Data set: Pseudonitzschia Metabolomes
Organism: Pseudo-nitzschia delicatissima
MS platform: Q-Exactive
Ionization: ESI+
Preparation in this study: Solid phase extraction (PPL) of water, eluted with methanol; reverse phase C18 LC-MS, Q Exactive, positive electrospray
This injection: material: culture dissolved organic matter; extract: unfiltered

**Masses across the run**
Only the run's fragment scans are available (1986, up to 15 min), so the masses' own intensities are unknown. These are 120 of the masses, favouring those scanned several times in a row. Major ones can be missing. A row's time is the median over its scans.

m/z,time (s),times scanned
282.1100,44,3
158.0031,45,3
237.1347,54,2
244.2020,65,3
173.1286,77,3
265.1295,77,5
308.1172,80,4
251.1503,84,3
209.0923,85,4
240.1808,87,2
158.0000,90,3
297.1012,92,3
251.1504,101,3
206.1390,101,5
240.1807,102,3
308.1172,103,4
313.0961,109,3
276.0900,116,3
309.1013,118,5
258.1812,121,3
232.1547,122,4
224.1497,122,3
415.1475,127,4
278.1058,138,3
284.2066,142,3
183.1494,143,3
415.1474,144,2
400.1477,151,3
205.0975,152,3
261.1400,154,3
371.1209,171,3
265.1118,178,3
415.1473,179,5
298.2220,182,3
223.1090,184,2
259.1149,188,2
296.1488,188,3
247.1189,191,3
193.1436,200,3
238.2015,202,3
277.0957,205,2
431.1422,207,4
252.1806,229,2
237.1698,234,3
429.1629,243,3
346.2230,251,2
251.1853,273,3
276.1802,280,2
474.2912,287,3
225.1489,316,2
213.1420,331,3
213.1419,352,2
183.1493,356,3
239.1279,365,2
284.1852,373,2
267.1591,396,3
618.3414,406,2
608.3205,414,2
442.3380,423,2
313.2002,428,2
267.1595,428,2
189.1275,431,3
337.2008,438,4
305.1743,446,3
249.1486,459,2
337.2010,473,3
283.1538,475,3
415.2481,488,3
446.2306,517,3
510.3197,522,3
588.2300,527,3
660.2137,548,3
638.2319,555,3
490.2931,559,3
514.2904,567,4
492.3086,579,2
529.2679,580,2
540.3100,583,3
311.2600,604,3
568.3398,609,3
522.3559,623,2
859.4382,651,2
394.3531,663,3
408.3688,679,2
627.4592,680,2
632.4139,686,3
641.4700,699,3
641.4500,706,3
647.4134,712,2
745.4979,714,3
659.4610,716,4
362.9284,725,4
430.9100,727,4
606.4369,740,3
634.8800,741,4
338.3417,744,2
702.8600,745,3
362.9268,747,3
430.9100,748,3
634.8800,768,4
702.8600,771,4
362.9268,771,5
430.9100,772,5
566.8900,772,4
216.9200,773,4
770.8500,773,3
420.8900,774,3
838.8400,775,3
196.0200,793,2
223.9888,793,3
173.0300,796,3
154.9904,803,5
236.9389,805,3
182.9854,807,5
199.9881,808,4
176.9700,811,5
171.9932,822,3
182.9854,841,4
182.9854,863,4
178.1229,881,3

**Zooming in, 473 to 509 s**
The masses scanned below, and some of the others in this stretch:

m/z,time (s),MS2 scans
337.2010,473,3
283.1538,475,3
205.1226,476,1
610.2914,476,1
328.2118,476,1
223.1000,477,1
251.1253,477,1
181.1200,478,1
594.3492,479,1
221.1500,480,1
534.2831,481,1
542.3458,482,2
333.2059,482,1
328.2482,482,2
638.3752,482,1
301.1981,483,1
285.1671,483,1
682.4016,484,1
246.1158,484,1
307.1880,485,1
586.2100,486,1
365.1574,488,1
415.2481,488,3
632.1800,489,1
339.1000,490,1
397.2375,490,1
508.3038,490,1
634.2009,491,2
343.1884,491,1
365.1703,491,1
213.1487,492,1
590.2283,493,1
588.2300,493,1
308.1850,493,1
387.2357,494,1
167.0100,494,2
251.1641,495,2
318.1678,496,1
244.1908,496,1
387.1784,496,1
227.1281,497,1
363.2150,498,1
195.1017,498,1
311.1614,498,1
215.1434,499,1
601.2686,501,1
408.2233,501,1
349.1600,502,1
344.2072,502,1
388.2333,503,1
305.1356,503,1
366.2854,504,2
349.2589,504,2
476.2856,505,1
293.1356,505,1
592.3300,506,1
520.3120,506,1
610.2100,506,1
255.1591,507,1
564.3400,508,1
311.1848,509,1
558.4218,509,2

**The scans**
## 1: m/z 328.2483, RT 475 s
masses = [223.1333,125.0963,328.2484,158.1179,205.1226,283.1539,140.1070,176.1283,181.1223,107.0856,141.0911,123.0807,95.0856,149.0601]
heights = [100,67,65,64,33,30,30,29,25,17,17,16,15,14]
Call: Tentative composition C18H34NO4+. Estimated probability 0.61.
Peak formulas, by exact mass:
95.0856: C7H11+
107.0856: C8H11+
123.0807: C8H11O+
125.0963: C8H13O+
140.1070: C8H14NO+ (loss of C10H20O3)
141.0911: C8H13O2+ (loss of C10H21NO2)
149.0601: C9H9O2+
158.1179: C8H16NO2+ (loss of C10H18O2)
176.1283: C8H18NO3+ (loss of C10H16O)
181.1223: C11H17O2+ (loss of C7H17NO2)
328.2484: C18H34NO4+ (precursor)

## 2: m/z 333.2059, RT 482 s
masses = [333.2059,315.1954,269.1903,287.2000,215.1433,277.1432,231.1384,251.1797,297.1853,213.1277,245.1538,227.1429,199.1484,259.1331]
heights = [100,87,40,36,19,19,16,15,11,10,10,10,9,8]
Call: The ion is C20H29O4+. Estimated probability 1.00.
Peak formulas, by exact mass:
199.1484: C15H19+ (loss of C5H10O4)
213.1277: C15H17O+ (loss of C5H12O3)
215.1433: C15H19O+ (loss of C5H10O3)
227.1429: C16H19O+ (loss of C4H10O3)
231.1384: C15H19O2+ (loss of C5H10O2)
245.1538: C16H21O2+ (loss of C4H8O2)
251.1797: C19H23+
259.1331: C16H19O3+ (loss of C4H10O)
269.1903: C19H25O+ (loss of CH2O2 + H2O)
277.1432: C16H21O4+ (loss of C4H8)
287.2000: C19H27O2+ (loss of CH2O2)
297.1853: C20H25O2+ (loss of 2 H2O)
315.1954: C20H27O3+ (loss of H2O)
333.2059: C20H29O4+ (precursor)

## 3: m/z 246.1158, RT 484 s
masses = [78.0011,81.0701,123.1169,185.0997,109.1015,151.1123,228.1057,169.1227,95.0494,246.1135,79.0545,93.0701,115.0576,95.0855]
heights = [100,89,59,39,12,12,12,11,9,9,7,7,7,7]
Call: Likely formula C11H19NO3S ([M+H]+, ion C11H20NO3S+). Estimated probability 0.75.
Peak formulas, by exact mass:
78.0011: CH4NOS+ (loss of C10H16O2)
79.0545: C6H7+ (loss of C5H13NO3S)
81.0701: C6H9+ (loss of C5H11NO3S)
93.0701: C7H9+ (loss of C4H11NO3S)
95.0494: C6H7O+ (loss of C5H13NO2S)
95.0855: C7H11+ (loss of C4H9NO3S)
109.1015: C8H13+ (loss of C3H7NO3S)
115.0576: C6H11S+ (loss of C5H9NO3)
123.1169: C9H15+ (loss of C2H5NO3S)
151.1123: C10H15O+ (loss of CH5NO2S)
169.1227: C10H17O2+ (loss of CH3NOS)
185.0997: C10H17OS+ (loss of CH3NO2)
228.1057: C11H18NO2S+ (loss of H2O)
246.1135: C11H20NO3S+ (precursor)

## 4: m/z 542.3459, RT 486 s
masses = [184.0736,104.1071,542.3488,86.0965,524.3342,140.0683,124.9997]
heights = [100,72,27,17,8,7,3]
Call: A weak lead: LPC 17:0;O2, C25H52NO9P, [M+H]+. Estimated probability 0.69.
Peak formulas, by exact mass:
86.0965: C5H12N+
104.1071: C5H14NO+
184.0736: C5H15NO4P+
524.3342: C25H51NO8P+ (loss of H2O)
542.3488: C25H53NO9P+ (precursor)

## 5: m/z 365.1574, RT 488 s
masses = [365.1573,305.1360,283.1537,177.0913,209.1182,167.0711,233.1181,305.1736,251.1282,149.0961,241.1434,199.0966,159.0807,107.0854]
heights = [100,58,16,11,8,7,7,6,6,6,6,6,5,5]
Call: Likely formula C17H26O7 ([M+Na]+, ion C17H26NaO7+). Estimated probability 0.98.
Peak formulas, by exact mass:
107.0854: C8H11+
149.0961: C10H13O+
159.0807: C11H11O+
167.0711: C9H11O3+ (loss of C8H15NaO4)
177.0913: C11H13O2+ (loss of C6H13NaO5)
199.0966: C10H15O4+ (loss of C7H11NaO3)
209.1182: C12H17O3+ (loss of C5H9NaO4)
233.1181: C14H17O3+
241.1434: C13H21O4+ (loss of C4H5NaO3)
251.1282: C14H19O4+ (loss of C3H7NaO3)
283.1537: C15H23O5+ (loss of C2H3NaO2)
305.1360: C15H22NaO5+ (loss of C2H4O2)
365.1573: C17H26NaO7+ (precursor)

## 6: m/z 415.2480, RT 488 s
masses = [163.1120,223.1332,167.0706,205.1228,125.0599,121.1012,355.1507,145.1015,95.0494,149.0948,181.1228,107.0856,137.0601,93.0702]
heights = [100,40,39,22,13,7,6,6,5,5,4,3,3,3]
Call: The ion is C25H35O5+. Estimated probability 0.94.
Peak formulas, by exact mass:
95.0494: C6H7O+
121.1012: C9H13+
125.0599: C7H9O2+
145.1015: C11H13+
163.1120: C11H15O+
167.0706: C9H11O3+
181.1228: C11H17O2+
205.1228: C13H17O2+
223.1332: C13H19O3+ (loss of C12H16O2)

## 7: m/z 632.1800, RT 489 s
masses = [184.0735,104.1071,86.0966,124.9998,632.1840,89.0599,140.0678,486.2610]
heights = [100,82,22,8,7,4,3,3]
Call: Candidate ion formulas, none certain: C24H35NNaO17+ 0.64. If right, neutral C24H35NO17, [M+Na]+. Under C24H35NNaO17+: assigned product ions: 104.1071 C5H14NO+, 86.0966 C5H12N+.

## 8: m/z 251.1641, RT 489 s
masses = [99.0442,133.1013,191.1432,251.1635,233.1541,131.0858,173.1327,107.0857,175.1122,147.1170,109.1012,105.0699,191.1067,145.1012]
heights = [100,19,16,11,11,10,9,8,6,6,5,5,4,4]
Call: The ion is C15H23O3+. Estimated probability 1.00.
Peak formulas, by exact mass:
99.0442: C5H7O2+ (loss of C10H16O)
105.0699: C8H9+ (loss of C7H14O3)
107.0857: C8H11+ (loss of C7H12O3)
109.1012: C8H13+ (loss of C7H10O3)
131.0858: C10H11+ (loss of C5H12O3)
133.1013: C10H13+ (loss of C5H10O3)
147.1170: C11H15+ (loss of C4H8O3)
173.1327: C13H17+ (loss of C2H6O3)
175.1122: C12H15O+ (loss of C3H8O2)
191.1432: C13H19O+ (loss of C2H4O2)
233.1541: C15H21O2+ (loss of H2O)
251.1635: C15H23O3+ (precursor)

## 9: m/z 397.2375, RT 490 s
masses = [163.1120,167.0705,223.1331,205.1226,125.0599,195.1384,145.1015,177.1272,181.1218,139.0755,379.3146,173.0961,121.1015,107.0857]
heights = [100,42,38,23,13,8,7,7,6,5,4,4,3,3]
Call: The ion is C25H33O4+. This scan alone may not settle the call. Estimated probability 0.94.
Peak formulas, by exact mass:
125.0599: C7H9O2+
139.0755: C8H11O2+
145.1015: C11H13+
163.1120: C11H15O+
167.0705: C9H11O3+
177.1272: C12H17O+
181.1218: C11H17O2+
195.1384: C12H19O2+
205.1226: C13H17O2+ (loss of C12H16O2)
223.1331: C13H19O3+ (loss of C12H14O)

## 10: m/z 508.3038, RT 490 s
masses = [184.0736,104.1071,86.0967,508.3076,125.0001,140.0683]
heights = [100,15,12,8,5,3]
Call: The ion is C24H47NO8P+. Estimated probability 0.94. Class: Glycerophospholipids.
Peak formulas, by exact mass:
86.0967: C5H12N+
104.1071: C5H14NO+
125.0001: C2H6O4P+
184.0736: C5H15NO4P+
508.3076: C24H47NO8P+ (precursor)

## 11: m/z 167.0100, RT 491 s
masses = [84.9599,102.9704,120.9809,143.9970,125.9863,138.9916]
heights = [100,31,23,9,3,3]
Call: Reads as calcium adduct ion (CaC3H8N2O2Na+). Estimated probability 0.86.

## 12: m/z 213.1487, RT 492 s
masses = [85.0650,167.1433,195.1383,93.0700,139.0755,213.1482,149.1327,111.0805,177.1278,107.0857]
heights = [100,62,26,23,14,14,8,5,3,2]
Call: The ion is C12H21O3+. Estimated probability 1.00.
Peak formulas, by exact mass:
85.0650: C5H9O+ (loss of C7H12O2)
93.0700: C7H9+ (loss of C5H12O3)
111.0805: C7H11O+ (loss of C5H10O2)
139.0755: C8H11O2+ (loss of C4H10O)
149.1327: C11H17+ (loss of CH2O2 + H2O)
167.1433: C11H19O+ (loss of CH2O2)
195.1383: C12H19O2+ (loss of H2O)
213.1482: C12H21O3+ (precursor)

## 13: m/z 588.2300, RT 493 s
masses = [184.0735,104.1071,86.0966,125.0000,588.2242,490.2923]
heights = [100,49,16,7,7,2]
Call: The ion is C24H48BrNO8P+. Estimated probability 0.97. Class: Glycerophospholipids.
Peak formulas, by exact mass:
86.0966: C5H12N+
104.1071: C5H14NO+
125.0000: C2H6O4P+
184.0735: C5H15NO4P+
588.2242: C24H48BrNO8P+ (precursor)

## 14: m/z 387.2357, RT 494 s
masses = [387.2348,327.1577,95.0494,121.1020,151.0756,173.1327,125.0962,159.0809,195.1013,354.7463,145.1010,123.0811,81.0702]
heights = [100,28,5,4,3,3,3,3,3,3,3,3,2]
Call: Tentative composition C18H36NaO7+. Another ion of the same compound would help confirm this.

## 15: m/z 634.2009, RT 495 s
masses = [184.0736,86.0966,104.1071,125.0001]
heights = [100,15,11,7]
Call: By mass alone: 104.1071 C5H14NO+, 86.0966 C5H12N+. Candidate ion formulas, none certain: C30H33N3NaO11+ 0.18.

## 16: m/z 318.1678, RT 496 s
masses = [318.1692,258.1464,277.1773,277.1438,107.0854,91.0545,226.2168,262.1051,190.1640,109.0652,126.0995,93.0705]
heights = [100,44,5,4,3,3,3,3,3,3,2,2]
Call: Likely formula C16H25NO4 ([M+Na]+, ion C16H25NNaO4+). Estimated probability 0.90.
Peak formulas, by exact mass:
91.0545: C7H7+
93.0705: C7H9+
107.0854: C8H11+
109.0652: C7H9O+
258.1464: C14H21NNaO2+ (loss of C2H4O2)
262.1051: C12H17NNaO4+ (loss of C4H8)
277.1438: C16H21O4+
318.1692: C16H25NNaO4+ (precursor)

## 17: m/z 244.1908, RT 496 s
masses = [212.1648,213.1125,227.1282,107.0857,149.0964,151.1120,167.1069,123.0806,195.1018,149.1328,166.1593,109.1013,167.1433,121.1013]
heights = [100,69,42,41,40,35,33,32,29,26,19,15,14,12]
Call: The ion is C13H26NO3+. Estimated probability 1.00.
Peak formulas, by exact mass:
107.0857: C8H11+
109.1013: C8H13+ (loss of C5H13NO3)
121.1013: C9H13+
123.0806: C8H11O+
149.0964: C10H13O+
149.1328: C11H17+
151.1120: C10H15O+
166.1593: C11H20N+ (loss of C2H6O3)
167.1069: C10H15O2+
167.1433: C11H19O+ (loss of C2H7NO2)
212.1648: C12H22NO2+ (loss of CH4O)

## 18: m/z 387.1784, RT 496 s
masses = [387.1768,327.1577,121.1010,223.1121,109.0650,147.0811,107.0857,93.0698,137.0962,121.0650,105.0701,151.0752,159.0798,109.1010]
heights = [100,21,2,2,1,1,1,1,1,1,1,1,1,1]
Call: Likely formula C20H28O6 ([M+Na]+, ion C20H28NaO6+). Estimated probability 0.99.
Chance of each structure for C20H28O6 [M+Na]+:
CC(=O)OC1CCC(C)(C)C2(O)C(O)C3C(=O)C4=C(CC3CC12)OCC4: 9%
CC(=O)OC1C=CC(O)C2(CC(=O)OC2C=C(C)CCC2OC2(C)C)C1 (in silico): 3%
something else: 88%
Peak formulas, by exact mass:
93.0698: C7H9+
105.0701: C8H9+
107.0857: C8H11+
109.0650: C7H9O+
109.1010: C8H13+
121.0650: C8H9O+
121.1010: C9H13+
137.0962: C9H13O+
147.0811: C10H11O+
151.0752: C9H11O2+
159.0798: C11H11O+
327.1577: C18H24NaO4+ (loss of C2H4O2)
387.1768: C20H28NaO6+ (precursor)

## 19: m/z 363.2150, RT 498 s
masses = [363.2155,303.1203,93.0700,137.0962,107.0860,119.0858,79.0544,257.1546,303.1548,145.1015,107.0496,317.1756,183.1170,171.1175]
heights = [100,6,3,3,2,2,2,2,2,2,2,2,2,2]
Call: By mass alone: 171.1175 C13H15+, 145.1015 C11H13+, 137.0962 C9H13O+, 119.0858 C9H11+, 107.0860 C8H11+, 107.0496 C7H7O+, 93.0700 C7H9+, 79.0544 C6H7+.

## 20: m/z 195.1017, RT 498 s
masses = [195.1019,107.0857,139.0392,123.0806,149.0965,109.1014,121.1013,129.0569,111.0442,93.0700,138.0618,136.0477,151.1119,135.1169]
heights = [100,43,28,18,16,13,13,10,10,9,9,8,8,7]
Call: The ion is C11H15O3+. Estimated probability 1.00.
Peak formulas, by exact mass:
93.0700: C7H9+ (loss of C4H6O3)
107.0857: C8H11+ (loss of C3H4O3)
109.1014: C8H13+ (loss of C3H2O3)
111.0442: C6H7O2+ (loss of C5H8O)
121.1013: C9H13+ (loss of C2H2O3)
123.0806: C8H11O+ (loss of C3H4O2)
139.0392: C7H7O3+ (loss of C4H8)
149.0965: C10H13O+ (loss of CH2O2)
151.1119: C10H15O+ (loss of CO2)
195.1019: C11H15O3+ (precursor)

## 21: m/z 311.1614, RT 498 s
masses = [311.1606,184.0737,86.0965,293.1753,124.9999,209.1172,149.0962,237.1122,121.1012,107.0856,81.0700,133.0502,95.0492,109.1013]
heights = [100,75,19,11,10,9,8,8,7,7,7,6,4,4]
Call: By mass alone: 149.0962 C10H13O+, 121.1012 C9H13+, 109.1013 C8H13+, 107.0856 C8H11+, 95.0492 C6H7O+, 86.0965 C5H12N+, 81.0700 C6H9+.

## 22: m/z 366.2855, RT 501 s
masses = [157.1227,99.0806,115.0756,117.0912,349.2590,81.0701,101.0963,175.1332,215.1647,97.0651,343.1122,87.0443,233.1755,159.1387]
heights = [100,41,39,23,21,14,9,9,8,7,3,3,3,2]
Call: Likely formula C18H36O6 ([M+NH4]+, ion C18H40NO6+). Estimated probability 0.96.
Chance of each structure for C18H36O6 [M+NH4]+:
C=CCOCC(C)OCC(C)OCC(C)OCC(C)OCC(C)O: 17%
CC1COC(C)COC(C)COC(C)COC(C)COC(C)CO1: 11%
1,5,9,13,17,21-hexaoxacyclotetracosane, C1COCCCOCCCOCCCOCCCOCCCOC1: 7%
C=CCOC(C)COC(C)COC(C)COC(C)COC(C)CO: 4%
something else: 61%
Peak formulas, by exact mass:
81.0701: C6H9+
97.0651: C6H9O+
99.0806: C6H11O+
101.0963: C6H13O+
115.0756: C6H11O2+
117.0912: C6H13O2+
157.1227: C9H17O2+
175.1332: C9H19O3+ (loss of C9H21NO3)
349.2590: C18H37O6+ (loss of NH3)

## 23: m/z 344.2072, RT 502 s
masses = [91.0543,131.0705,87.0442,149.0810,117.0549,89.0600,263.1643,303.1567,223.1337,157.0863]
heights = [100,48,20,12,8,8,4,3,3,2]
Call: The ion is C17H30NO6+. Estimated probability 1.00. Class: Benzene and substituted derivatives.
Peak formulas, by exact mass:
87.0442: C4H7O2+
89.0600: C4H9O2+
91.0543: C7H7+
117.0549: C5H9O3+
131.0705: C6H11O3+
149.0810: C6H13O4+ (loss of C11H17NO2)

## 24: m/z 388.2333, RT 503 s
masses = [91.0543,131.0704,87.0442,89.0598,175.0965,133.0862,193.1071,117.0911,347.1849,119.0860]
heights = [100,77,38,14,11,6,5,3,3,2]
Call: Tentatively COC(=O)CCOCCOCCOCCOCCOCc1ccccc1 or a related isomer (C19H30O7, [M+NH4]+). Estimated probability 0.51. Class: Benzene and substituted derivatives.
Chance of each structure for C19H30O7 [M+NH4]+:
COC(=O)CCOCCOCCOCCOCCOCc1ccccc1: 37%
O=C(O)CCCOCCOCCOCCOCCOCc1ccccc1 (in silico): 3%
something else: 60%
Peak formulas, by exact mass:
87.0442: C4H7O2+
89.0598: C4H9O2+
91.0543: C7H7+
131.0704: C6H11O3+
133.0862: C6H13O3+
175.0965: C8H15O4+
193.1071: C8H17O5+ (loss of C11H17NO2)

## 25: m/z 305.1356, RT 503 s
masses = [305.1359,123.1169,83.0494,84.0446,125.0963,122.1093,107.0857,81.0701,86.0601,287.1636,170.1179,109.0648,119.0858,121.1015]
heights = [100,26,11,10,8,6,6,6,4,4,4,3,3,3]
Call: The ion is C15H22NaO5+. Another ion of the same compound would help confirm this. Estimated probability 0.92.
Peak formulas, by exact mass:
81.0701: C6H9+
83.0494: C5H7O+
107.0857: C8H11+ (loss of C7H11NaO5)
109.0648: C7H9O+ (loss of C8H13NaO4)
119.0858: C9H11+ (loss of C6H11NaO5)
121.1015: C9H13+ (loss of C6H9NaO5)
123.1169: C9H15+ (loss of C6H7NaO5)
125.0963: C8H13O+ (loss of C7H9NaO4)
305.1359: C15H22NaO5+ (precursor)

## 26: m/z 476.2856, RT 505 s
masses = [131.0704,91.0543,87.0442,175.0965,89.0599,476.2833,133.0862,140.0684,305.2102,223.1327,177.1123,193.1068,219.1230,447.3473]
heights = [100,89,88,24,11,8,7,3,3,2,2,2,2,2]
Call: Tentative composition C23H42NO9+. The call may need more than this one scan. Estimated probability 0.60.
Peak formulas, by exact mass:
87.0442: C4H7O2+
89.0599: C4H9O2+
91.0543: C7H7+
131.0704: C6H11O3+
133.0862: C6H13O3+
175.0965: C8H15O4+
476.2833: C23H42NO9+ (precursor)

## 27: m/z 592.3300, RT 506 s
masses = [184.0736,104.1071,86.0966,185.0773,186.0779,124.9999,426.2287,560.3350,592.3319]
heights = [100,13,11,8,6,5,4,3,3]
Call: By mass alone: 104.1071 C5H14NO+, 86.0966 C5H12N+.

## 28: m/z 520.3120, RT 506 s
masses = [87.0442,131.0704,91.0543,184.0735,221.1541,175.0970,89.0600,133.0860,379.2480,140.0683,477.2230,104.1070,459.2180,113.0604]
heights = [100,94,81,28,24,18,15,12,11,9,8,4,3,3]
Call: Tentative composition C25H46NO10+. Estimated probability 0.51.
Peak formulas, by exact mass:
87.0442: C4H7O2+
89.0600: C4H9O2+
91.0543: C7H7+
104.1070: C5H14NO+
131.0704: C6H11O3+
133.0860: C6H13O3+
175.0970: C8H15O4+
221.1541: C14H21O2+
379.2480: C22H35O5+

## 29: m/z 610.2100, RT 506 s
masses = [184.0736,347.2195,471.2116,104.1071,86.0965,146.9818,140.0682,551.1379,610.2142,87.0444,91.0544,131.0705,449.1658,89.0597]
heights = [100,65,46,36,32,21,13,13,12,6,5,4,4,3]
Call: Precursor loses C3H9N to 551.1379. By mass alone: 104.1071 C5H14NO+, 91.0544 C7H7+, 87.0444 C4H7O2+, 86.0965 C5H12N+.

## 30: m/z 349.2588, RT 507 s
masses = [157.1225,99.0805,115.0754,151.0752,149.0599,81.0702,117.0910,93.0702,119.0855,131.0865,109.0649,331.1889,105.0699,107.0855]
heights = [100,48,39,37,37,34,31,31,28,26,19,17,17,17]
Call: Appears at about the same time as scan 22, and the two masses fit one molecule, C18H36O6, as [M+NH4]+ there and [M+H]+ here. So this ion is probably C18H37O6+.
Peak formulas, by exact mass:
81.0702: C6H9+
93.0702: C7H9+
99.0805: C6H11O+
105.0699: C8H9+
107.0855: C8H11+
109.0649: C7H9O+
115.0754: C6H11O2+
117.0910: C6H13O2+
119.0855: C9H11+
131.0865: C10H11+
149.0599: C9H9O2+
151.0752: C9H11O2+
157.1225: C9H17O2+ (loss of C9H20O4)

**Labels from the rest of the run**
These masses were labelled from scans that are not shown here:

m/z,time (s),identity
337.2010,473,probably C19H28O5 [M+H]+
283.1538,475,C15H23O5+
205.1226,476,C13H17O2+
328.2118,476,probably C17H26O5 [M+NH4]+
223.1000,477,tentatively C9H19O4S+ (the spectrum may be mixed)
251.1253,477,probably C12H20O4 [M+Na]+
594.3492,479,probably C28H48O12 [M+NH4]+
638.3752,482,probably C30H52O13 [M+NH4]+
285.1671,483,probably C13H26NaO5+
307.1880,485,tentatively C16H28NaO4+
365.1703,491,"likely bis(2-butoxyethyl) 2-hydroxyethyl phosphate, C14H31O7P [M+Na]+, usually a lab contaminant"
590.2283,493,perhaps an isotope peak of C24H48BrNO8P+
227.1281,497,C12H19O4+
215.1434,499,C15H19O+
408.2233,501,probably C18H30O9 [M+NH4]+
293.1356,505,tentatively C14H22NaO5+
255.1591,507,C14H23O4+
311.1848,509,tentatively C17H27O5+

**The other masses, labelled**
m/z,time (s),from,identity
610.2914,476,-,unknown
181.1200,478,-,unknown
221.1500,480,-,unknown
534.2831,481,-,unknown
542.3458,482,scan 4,"tentatively LPC 17:0;O2, C25H52NO9P [M+H]+"
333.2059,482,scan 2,C20H29O4+
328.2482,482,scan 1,tentatively C18H34NO4+
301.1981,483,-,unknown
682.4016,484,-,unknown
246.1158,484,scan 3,probably C11H19NO3S [M+H]+
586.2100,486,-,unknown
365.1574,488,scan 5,probably C17H26O7 [M+Na]+
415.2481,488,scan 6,C25H35O5+
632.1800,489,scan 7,unknown
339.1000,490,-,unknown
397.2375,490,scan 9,probably C25H33O4+
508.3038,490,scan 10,C24H47NO8P+
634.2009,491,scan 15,unknown
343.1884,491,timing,"probably [M+H]+ of the molecule that gives 365.1703 (likely bis(2-butoxyethyl) 2-hydroxyethyl phosphate), usually a lab contaminant"
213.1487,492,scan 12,C12H21O3+
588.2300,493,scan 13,C24H48BrNO8P+
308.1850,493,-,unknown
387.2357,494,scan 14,tentatively C18H36NaO7+
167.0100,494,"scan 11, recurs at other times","probably a calcium adduct ion (perhaps background, or a peak's tail)"
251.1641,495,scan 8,C15H23O3+
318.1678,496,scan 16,probably C16H25NO4 [M+Na]+
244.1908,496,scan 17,C13H26NO3+
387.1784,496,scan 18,probably C20H28O6 [M+Na]+
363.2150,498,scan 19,unknown
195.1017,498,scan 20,C11H15O3+
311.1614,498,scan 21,unknown
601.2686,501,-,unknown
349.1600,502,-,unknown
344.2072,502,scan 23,C17H30NO6+
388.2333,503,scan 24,"tentatively COC(=O)CCOCCOCCOCCOCCOCc1ccccc1 or an isomer, C19H30O7 [M+NH4]+, usually a lab contaminant"
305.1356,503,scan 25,probably C15H22NaO5+
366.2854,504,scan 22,probably C18H36O6 [M+NH4]+
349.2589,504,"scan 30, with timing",probably [M+H]+ of the molecule that gives 366.2854 (C18H36O6)
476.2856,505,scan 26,tentatively C23H42NO9+
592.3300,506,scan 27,unknown
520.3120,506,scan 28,tentatively C25H46NO10+
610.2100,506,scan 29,unknown
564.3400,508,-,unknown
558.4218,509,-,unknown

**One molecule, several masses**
- At 491 s, 2 masses probably come from one molecule, likely bis(2-butoxyethyl) 2-hydroxyethyl phosphate (C14H31O7P), usually a lab contaminant: 365.1703 [M+Na]+ and 343.1884 [M+H]+.
- At 504 s, 2 masses probably come from one molecule, C18H36O6: 366.2854 [M+NH4]+ and 349.2589 [M+H]+.